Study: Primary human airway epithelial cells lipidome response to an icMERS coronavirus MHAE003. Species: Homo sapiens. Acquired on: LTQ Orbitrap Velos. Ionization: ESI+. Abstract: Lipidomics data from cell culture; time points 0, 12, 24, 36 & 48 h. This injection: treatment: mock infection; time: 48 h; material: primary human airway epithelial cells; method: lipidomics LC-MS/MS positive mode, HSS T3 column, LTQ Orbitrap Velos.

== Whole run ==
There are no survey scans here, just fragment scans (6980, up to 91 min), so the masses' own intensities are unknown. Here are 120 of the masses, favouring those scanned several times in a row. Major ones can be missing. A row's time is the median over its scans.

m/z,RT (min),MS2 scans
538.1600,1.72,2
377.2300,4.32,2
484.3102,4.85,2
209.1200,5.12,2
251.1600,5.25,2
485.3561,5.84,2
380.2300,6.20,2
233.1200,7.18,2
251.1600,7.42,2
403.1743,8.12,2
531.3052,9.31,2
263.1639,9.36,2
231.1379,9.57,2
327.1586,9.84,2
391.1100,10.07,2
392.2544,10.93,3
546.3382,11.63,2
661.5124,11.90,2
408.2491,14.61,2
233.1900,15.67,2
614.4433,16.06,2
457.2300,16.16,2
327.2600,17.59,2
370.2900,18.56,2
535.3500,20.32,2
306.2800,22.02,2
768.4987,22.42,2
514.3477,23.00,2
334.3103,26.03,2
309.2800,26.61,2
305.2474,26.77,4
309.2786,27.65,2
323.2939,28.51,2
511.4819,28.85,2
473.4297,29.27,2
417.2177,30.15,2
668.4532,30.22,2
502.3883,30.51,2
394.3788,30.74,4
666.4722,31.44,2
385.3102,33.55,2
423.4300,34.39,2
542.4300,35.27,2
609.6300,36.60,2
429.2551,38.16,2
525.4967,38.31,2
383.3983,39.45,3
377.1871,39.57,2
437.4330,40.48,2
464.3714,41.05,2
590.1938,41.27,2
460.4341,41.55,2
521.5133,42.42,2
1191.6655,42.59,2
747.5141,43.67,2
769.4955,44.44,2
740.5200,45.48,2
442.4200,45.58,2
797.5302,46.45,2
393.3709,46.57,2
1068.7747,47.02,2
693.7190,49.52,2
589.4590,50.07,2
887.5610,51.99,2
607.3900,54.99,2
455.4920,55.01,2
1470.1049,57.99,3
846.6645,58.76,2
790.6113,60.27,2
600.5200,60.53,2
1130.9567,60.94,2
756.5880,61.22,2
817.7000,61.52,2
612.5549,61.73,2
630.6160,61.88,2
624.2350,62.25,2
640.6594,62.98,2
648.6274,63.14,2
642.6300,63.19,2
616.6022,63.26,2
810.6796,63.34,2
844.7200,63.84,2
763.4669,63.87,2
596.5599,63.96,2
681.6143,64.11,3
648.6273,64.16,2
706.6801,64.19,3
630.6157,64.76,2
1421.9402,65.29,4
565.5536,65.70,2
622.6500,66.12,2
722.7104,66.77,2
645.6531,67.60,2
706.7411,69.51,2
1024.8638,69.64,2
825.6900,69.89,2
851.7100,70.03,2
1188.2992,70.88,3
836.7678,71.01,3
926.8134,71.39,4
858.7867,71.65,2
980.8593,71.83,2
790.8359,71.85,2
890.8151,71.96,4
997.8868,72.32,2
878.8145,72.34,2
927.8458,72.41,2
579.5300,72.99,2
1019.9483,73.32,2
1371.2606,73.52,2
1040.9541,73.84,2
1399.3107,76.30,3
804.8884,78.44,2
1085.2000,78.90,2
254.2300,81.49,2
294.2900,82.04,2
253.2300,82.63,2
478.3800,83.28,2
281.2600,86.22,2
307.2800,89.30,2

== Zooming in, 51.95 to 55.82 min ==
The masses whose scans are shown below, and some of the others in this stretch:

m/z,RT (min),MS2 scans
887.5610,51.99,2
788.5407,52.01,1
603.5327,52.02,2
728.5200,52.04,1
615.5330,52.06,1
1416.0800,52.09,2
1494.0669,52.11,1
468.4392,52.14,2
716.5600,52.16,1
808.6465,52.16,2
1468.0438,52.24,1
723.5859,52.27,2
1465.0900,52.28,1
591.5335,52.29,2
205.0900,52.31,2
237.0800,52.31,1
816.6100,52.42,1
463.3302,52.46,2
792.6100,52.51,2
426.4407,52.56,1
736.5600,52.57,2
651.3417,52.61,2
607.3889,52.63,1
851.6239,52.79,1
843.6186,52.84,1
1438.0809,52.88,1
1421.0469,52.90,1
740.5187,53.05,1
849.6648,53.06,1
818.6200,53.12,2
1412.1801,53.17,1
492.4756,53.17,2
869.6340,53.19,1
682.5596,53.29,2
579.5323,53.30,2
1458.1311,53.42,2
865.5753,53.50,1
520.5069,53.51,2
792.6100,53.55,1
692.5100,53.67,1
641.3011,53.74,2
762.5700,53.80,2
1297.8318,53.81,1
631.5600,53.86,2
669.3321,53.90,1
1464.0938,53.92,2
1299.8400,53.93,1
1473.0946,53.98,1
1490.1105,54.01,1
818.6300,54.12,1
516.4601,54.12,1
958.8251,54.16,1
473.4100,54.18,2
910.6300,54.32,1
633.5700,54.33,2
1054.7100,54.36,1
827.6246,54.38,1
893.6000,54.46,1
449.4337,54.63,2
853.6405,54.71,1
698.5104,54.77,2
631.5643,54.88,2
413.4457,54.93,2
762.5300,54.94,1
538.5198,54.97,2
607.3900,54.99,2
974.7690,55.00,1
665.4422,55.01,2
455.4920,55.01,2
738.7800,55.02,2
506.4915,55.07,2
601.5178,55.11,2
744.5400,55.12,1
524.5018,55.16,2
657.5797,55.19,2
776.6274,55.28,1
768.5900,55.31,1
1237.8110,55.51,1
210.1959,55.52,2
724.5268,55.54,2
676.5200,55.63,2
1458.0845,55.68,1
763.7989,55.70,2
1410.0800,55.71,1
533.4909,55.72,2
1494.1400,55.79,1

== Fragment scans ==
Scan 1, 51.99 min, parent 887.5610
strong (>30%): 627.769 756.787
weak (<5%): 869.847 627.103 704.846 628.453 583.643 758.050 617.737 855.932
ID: Ion formula probably C47H84O13P+. A better scan would help confirm this. Much of the strong signal is not assigned to this ion.

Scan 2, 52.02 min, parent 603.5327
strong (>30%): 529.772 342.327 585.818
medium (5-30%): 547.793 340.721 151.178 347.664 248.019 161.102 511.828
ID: Composition C39H71O4+; not identified further. A better scan would help confirm this.

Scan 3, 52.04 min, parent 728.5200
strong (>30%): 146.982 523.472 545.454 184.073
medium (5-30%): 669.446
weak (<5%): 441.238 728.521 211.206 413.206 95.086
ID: Ion C38H76NNaO8P+, likely [M+Na]+ of C38H76NO8P; structure open. Class: Glycerophospholipids.
Annotated peaks:
146.982 C2H5NaO4P+
441.238 C21H39NaO6P+
669.446 C35H67NaO8P+
728.521 C38H76NNaO8P+ precursor

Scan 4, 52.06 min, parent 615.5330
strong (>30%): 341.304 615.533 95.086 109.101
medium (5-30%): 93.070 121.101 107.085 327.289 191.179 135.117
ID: Ion formula probably C40H71O4+. Class: Glycerolipids.
Annotated peaks:
93.070 C7H9+
95.086 C7H11+
107.085 C8H11+
109.101 C8H13+
121.101 C9H13+
135.117 C10H15+
191.179 C14H23+
327.289 C20H39O3+
341.304 C21H41O3+
615.533 C40H71O4+ precursor

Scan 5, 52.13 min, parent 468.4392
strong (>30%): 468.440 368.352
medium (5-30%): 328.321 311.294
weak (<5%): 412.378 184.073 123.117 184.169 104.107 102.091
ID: Likely CCCCCCCCCCCCCCCCCC(=O)OCCN1C(C)(C)CC(O)CC1(C)C or a close isomer (C29H57NO3, [M+H]+). Class: Fatty Acyls.
Annotated peaks:
311.294 C20H39O2+
328.321 C20H42NO2+
368.352 C23H46NO2+
412.378 C25H50NO3+
468.440 C29H58NO3+ precursor

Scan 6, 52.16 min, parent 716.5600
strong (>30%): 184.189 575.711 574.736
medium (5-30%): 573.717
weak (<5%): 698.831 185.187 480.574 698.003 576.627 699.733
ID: Ion formula probably C40H79NO7P+. A better scan would help confirm this. Much of the strong signal is not assigned to this ion.

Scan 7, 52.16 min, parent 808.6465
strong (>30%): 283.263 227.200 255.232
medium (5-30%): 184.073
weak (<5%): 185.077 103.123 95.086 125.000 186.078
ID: Tentatively CCCCCCCCCCCCCCCC(=O)OCCOCCOCCOCCOCCOCCOCCOCCOC(=O)CCCCCCCCCCC or a related isomer (C44H86O11, [M+NH4]+). Class: Glycerolipids.
Annotated peaks:
227.200 C14H27O2+
255.232 C16H31O2+
283.263 C18H35O2+

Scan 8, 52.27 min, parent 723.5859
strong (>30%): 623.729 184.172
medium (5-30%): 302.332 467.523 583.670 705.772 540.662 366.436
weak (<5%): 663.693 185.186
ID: Ion formula probably C42H79N2O7+. A better scan would help confirm this. Much of the strong signal is not assigned to this ion.

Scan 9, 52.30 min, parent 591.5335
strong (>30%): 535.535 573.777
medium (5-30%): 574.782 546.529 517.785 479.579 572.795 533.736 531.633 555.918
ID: Composition C38H71O4+; not identified further. A better scan would help confirm this.

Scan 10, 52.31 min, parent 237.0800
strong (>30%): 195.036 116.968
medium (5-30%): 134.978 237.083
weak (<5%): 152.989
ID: Likely inorganic or metal-containing ion.

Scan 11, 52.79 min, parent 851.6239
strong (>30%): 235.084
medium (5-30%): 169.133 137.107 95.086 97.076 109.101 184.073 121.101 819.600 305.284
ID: By mass alone: 137.107 C8H13N2+, 121.101 C9H13+, 109.101 C8H13+, 97.076 C5H9N2+, 95.086 C7H11+. Formula: undetermined. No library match.

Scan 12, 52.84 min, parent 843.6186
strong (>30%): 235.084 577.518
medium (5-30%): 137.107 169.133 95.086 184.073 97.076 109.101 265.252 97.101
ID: By mass alone: 137.107 C8H13N2+, 109.101 C8H13+, 97.101 C7H13+, 97.076 C5H9N2+, 95.086 C7H11+. Formula: undetermined. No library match.

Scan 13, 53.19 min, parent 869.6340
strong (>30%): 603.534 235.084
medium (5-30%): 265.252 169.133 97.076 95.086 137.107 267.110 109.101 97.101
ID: By mass alone: 137.107 C8H13N2+, 109.101 C8H13+, 97.101 C7H13+, 97.076 C5H9N2+, 95.086 C7H11+. Formula: undetermined. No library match.

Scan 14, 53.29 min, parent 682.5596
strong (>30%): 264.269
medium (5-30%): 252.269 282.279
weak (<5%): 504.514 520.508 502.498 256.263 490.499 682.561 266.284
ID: Tentatively the lipid HexCer 34:1;O2 (C40H77NO8, [M+H-H2O]+).
Annotated peaks:
252.269 C17H34N+
264.269 C18H34N+
282.279 C18H36NO+
504.514 C34H66NO+
682.561 C40H76NO7+ precursor

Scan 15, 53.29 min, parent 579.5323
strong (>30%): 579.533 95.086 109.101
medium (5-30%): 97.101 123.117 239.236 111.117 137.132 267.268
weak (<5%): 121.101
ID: Ion formula probably C37H71O4+.
Annotated peaks:
95.086 C7H11+
97.101 C7H13+
109.101 C8H13+
111.117 C8H15+
121.101 C9H13+
123.117 C9H15+
137.132 C10H17+
239.236 C16H31O+
267.268 C18H35O+
579.533 C37H71O4+ precursor

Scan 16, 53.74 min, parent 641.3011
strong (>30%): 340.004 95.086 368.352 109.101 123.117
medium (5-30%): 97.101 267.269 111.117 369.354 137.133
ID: By mass alone: 137.133 C10H17+, 123.117 C9H15+, 111.117 C8H15+, 109.101 C8H13+, 97.101 C7H13+, 95.086 C7H11+. Formula: undetermined. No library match.

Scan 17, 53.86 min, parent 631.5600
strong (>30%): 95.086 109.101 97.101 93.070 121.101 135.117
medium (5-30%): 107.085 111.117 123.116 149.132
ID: Ion formula probably C41H75O4+.
Annotated peaks:
93.070 C7H9+
95.086 C7H11+
97.101 C7H13+
107.085 C8H11+
109.101 C8H13+
111.117 C8H15+
121.101 C9H13+
123.116 C9H15+
135.117 C10H15+
149.132 C11H17+

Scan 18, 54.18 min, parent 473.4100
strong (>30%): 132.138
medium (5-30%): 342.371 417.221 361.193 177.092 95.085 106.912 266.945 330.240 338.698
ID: By mass alone: 132.138 C7H18NO+, 95.085 C7H11+. Candidate ion formulas, none certain: C30H53N2O2+ 0.42. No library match.

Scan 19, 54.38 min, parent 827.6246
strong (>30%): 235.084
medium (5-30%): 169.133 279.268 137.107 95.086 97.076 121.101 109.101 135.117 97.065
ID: Ion formula probably C46H88N2O8P+.
Annotated peaks:
95.086 C7H11+
97.065 C6H9O+
97.076 C5H9N2+
109.101 C8H13+
121.101 C9H13+
135.117 C10H15+
137.107 C8H13N2+
169.133 C9H17N2O+
235.084 C8H16N2O4P+
279.268 C19H35O+

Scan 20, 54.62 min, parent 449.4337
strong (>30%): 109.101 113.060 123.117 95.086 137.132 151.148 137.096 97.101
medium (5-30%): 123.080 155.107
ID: Candidate ion formulas, none certain: C30H57O2+ 0.74. Assuming C30H57O2+: peaks explained: 155.107 C9H15O2+, 151.148 C11H19+, 137.132 C10H17+, 137.096 C9H13O+, 123.117 C9H15+, 123.080 C8H11O+, 113.060 C6H9O2+, 109.101 C8H13+, 97.101 C7H13+, 95.086 C7H11+. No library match.

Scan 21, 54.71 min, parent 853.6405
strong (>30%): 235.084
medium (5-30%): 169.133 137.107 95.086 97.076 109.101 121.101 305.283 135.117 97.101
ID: By mass alone: 137.107 C8H13N2+, 135.117 C10H15+, 121.101 C9H13+, 109.101 C8H13+, 97.101 C7H13+, 97.076 C5H9N2+, 95.086 C7H11+. Formula: undetermined. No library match.

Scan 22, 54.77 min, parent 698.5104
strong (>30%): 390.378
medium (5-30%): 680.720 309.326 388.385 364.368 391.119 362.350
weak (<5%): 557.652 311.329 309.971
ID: Composition C39H73NO7P+; not identified further. A better scan would help confirm this.

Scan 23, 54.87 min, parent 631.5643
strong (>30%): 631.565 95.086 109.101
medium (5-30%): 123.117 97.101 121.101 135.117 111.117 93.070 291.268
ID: Ion formula probably C41H75O4+.
Annotated peaks:
93.070 C7H9+
95.086 C7H11+
97.101 C7H13+
109.101 C8H13+
111.117 C8H15+
121.101 C9H13+
123.117 C9H15+
135.117 C10H15+
291.268 C20H35O+
631.565 C41H75O4+ precursor

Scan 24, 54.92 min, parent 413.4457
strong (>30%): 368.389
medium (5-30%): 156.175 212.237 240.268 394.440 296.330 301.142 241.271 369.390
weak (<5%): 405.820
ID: Precursor loses C2H7N to 368.389. By mass alone: 156.175 C10H22N+. Candidate ion formulas, none certain: C26H57N2O+ 0.47. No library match.

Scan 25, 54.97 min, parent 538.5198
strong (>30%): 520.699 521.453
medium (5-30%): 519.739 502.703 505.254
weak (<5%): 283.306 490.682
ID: Composition C34H68NO3+; not identified further. A better scan would help confirm this.

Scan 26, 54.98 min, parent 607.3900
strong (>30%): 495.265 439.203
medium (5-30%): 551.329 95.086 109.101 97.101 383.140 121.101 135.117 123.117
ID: Ion C38H56O4P+, likely [M+H]+ of C38H55O4P; structure open.
Structure candidates for C38H55O4P [M+H]+, most likely first:
CC(C)(C)c1ccc(OP(=O)(Oc2ccc(C(C)(C)C)cc2C(C)(C)C)Oc2ccc(C(C)(C)C)cc2C(C)(C)C)cc1 (in silico), p=15%
(2-tert-butylphenyl) bis(2,4-ditert-butylphenyl) phosphate, CC(C)(C)c1ccc(OP(=O)(Oc2ccccc2C(C)(C)C)Oc2ccc(C(C)(C)C)cc2C(C)(C)C)c(C(C)(C)C)c1, p=6%
none of these, p=79%
Annotated peaks:
95.086 C7H11+
97.101 C7H13+
109.101 C8H13+
121.101 C9H13+
123.117 C9H15+
135.117 C10H15+
383.140 C22H24O4P+
439.203 C26H32O4P+
495.265 C30H40O4P+
551.329 C34H48O4P+

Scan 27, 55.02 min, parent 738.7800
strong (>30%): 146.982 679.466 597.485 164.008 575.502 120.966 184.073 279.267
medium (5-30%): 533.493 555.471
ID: Formula: undetermined. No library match.

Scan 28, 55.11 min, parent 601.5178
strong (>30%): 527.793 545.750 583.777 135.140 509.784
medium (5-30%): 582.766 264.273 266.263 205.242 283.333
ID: Ion formula probably C39H69O4+. A better scan would help confirm this.

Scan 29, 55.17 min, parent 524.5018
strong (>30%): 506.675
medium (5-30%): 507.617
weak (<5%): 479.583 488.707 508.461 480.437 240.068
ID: Ion formula probably C33H66NO3+. A better scan would help confirm this.

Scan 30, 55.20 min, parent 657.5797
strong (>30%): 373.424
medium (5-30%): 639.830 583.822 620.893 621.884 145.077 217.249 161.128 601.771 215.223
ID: Composition C43H77O4+; not identified further. A better scan would help confirm this.

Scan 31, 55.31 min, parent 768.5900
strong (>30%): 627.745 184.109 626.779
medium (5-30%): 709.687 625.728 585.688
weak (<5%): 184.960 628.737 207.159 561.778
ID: Ion formula probably C44H83NO7P+. A better scan would help confirm this. Much of the strong signal is not assigned to this ion.

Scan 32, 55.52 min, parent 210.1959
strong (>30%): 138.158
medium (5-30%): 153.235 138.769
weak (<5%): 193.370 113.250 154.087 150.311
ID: Composition C12H24N3+; not identified further. A better scan would help confirm this. Much of the strong signal is not assigned to this ion.

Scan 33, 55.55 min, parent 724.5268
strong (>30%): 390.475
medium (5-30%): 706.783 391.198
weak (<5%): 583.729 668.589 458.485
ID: Ion formula probably C41H75NO7P+. Much of the strong signal is not assigned to this ion.

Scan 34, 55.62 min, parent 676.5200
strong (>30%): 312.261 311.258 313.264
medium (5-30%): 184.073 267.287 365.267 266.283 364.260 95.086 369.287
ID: By mass alone: 95.086 C7H11+. Formula: undetermined. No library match.

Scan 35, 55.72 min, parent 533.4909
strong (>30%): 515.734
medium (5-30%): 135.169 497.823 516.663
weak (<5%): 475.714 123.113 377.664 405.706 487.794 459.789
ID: Composition C35H65O3+; not identified further. A better scan would help confirm this. Much of the strong signal is not assigned to this ion.

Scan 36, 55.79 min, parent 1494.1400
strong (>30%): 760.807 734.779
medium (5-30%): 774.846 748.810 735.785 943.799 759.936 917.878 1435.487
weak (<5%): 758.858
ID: Ion formula probably C80H164N2NaO16P2+. This ion alone may not settle the call. Much of the strong signal is not assigned to this ion.

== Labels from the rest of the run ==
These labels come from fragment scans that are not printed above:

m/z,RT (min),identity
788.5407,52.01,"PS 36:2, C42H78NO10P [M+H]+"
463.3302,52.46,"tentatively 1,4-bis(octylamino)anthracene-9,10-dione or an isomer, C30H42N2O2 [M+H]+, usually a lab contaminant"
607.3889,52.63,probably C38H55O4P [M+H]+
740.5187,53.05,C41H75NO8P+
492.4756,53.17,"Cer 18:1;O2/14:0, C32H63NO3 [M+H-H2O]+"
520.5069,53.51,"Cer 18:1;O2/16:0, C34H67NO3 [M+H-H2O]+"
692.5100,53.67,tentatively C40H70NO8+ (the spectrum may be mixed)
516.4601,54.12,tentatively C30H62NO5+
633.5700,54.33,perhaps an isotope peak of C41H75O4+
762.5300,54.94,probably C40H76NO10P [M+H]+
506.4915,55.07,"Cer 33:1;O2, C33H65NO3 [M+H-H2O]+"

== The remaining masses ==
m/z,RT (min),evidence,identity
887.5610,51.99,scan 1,tentatively C47H84O13P+ (the spectrum may be mixed)
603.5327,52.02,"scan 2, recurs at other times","probably C39H71O4+ (perhaps background, or a peak's tail)"
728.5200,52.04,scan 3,probably C38H76NO8P [M+Na]+
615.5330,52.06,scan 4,tentatively C40H71O4+
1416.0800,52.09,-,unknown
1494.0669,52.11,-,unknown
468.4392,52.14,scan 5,"likely CCCCCCCCCCCCCCCCCC(=O)OCCN1C(C)(C)CC(O)CC1(C)C or an isomer, C29H57NO3 [M+H]+, usually a lab contaminant"
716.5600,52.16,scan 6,tentatively C40H79NO7P+ (the spectrum may be mixed)
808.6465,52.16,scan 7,"tentatively CCCCCCCCCCCCCCCC(=O)OCCOCCOCCOCCOCCOCCOCCOCCOC(=O)CCCCCCCCCCC or an isomer, C44H86O11 [M+NH4]+, usually a lab contaminant"
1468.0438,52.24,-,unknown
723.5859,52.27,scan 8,tentatively C42H79N2O7+ (the spectrum may be mixed)
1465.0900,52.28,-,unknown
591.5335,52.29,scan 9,probably C38H71O4+
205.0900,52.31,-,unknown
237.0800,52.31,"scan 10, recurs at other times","probably an inorganic or metal-containing ion (perhaps background, or a peak's tail)"
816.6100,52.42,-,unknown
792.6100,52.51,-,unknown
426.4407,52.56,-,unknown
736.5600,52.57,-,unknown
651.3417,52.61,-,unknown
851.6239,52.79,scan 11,unknown
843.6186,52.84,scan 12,unknown
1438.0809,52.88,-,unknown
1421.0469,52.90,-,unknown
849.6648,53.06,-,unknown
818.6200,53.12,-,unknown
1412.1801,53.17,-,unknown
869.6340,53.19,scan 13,unknown
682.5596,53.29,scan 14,"tentatively HexCer 34:1;O2, C40H77NO8 [M+H-H2O]+"
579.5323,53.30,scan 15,tentatively C37H71O4+
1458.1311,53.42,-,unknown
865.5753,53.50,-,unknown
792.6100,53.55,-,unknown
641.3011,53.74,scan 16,unknown
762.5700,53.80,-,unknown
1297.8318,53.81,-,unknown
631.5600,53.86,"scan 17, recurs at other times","tentatively C41H75O4+ (perhaps background, or a peak's tail)"
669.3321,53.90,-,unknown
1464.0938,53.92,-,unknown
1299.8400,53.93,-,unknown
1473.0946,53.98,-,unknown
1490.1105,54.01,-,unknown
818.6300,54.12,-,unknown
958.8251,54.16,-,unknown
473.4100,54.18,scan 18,unknown
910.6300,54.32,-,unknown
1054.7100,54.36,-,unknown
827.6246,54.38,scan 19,tentatively C46H88N2O8P+
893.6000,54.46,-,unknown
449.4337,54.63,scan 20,unknown
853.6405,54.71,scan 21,unknown
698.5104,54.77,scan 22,probably C39H73NO7P+
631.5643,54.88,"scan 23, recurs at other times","tentatively C41H75O4+ (perhaps background, or a peak's tail)"
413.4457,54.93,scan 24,unknown
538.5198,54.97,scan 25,probably C34H68NO3+
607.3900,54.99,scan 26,probably C38H55O4P [M+H]+
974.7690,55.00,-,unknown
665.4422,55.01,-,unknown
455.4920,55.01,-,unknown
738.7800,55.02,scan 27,unknown
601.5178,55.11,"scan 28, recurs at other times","tentatively C39H69O4+ (perhaps background, or a peak's tail)"
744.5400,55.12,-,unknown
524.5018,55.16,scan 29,tentatively C33H66NO3+
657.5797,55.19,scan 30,probably C43H77O4+
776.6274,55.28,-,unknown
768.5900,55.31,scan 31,tentatively C44H83NO7P+ (the spectrum may be mixed)
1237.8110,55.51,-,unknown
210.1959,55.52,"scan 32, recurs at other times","probably C12H24N3+ (the spectrum may be mixed) (perhaps background, or a peak's tail)"
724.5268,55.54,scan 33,tentatively C41H75NO7P+ (the spectrum may be mixed)
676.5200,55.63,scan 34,unknown
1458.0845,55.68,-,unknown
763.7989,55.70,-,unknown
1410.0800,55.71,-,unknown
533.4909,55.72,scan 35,probably C35H65O3+ (the spectrum may be mixed)
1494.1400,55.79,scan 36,tentatively C80H164N2NaO16P2+ (the spectrum may be mixed)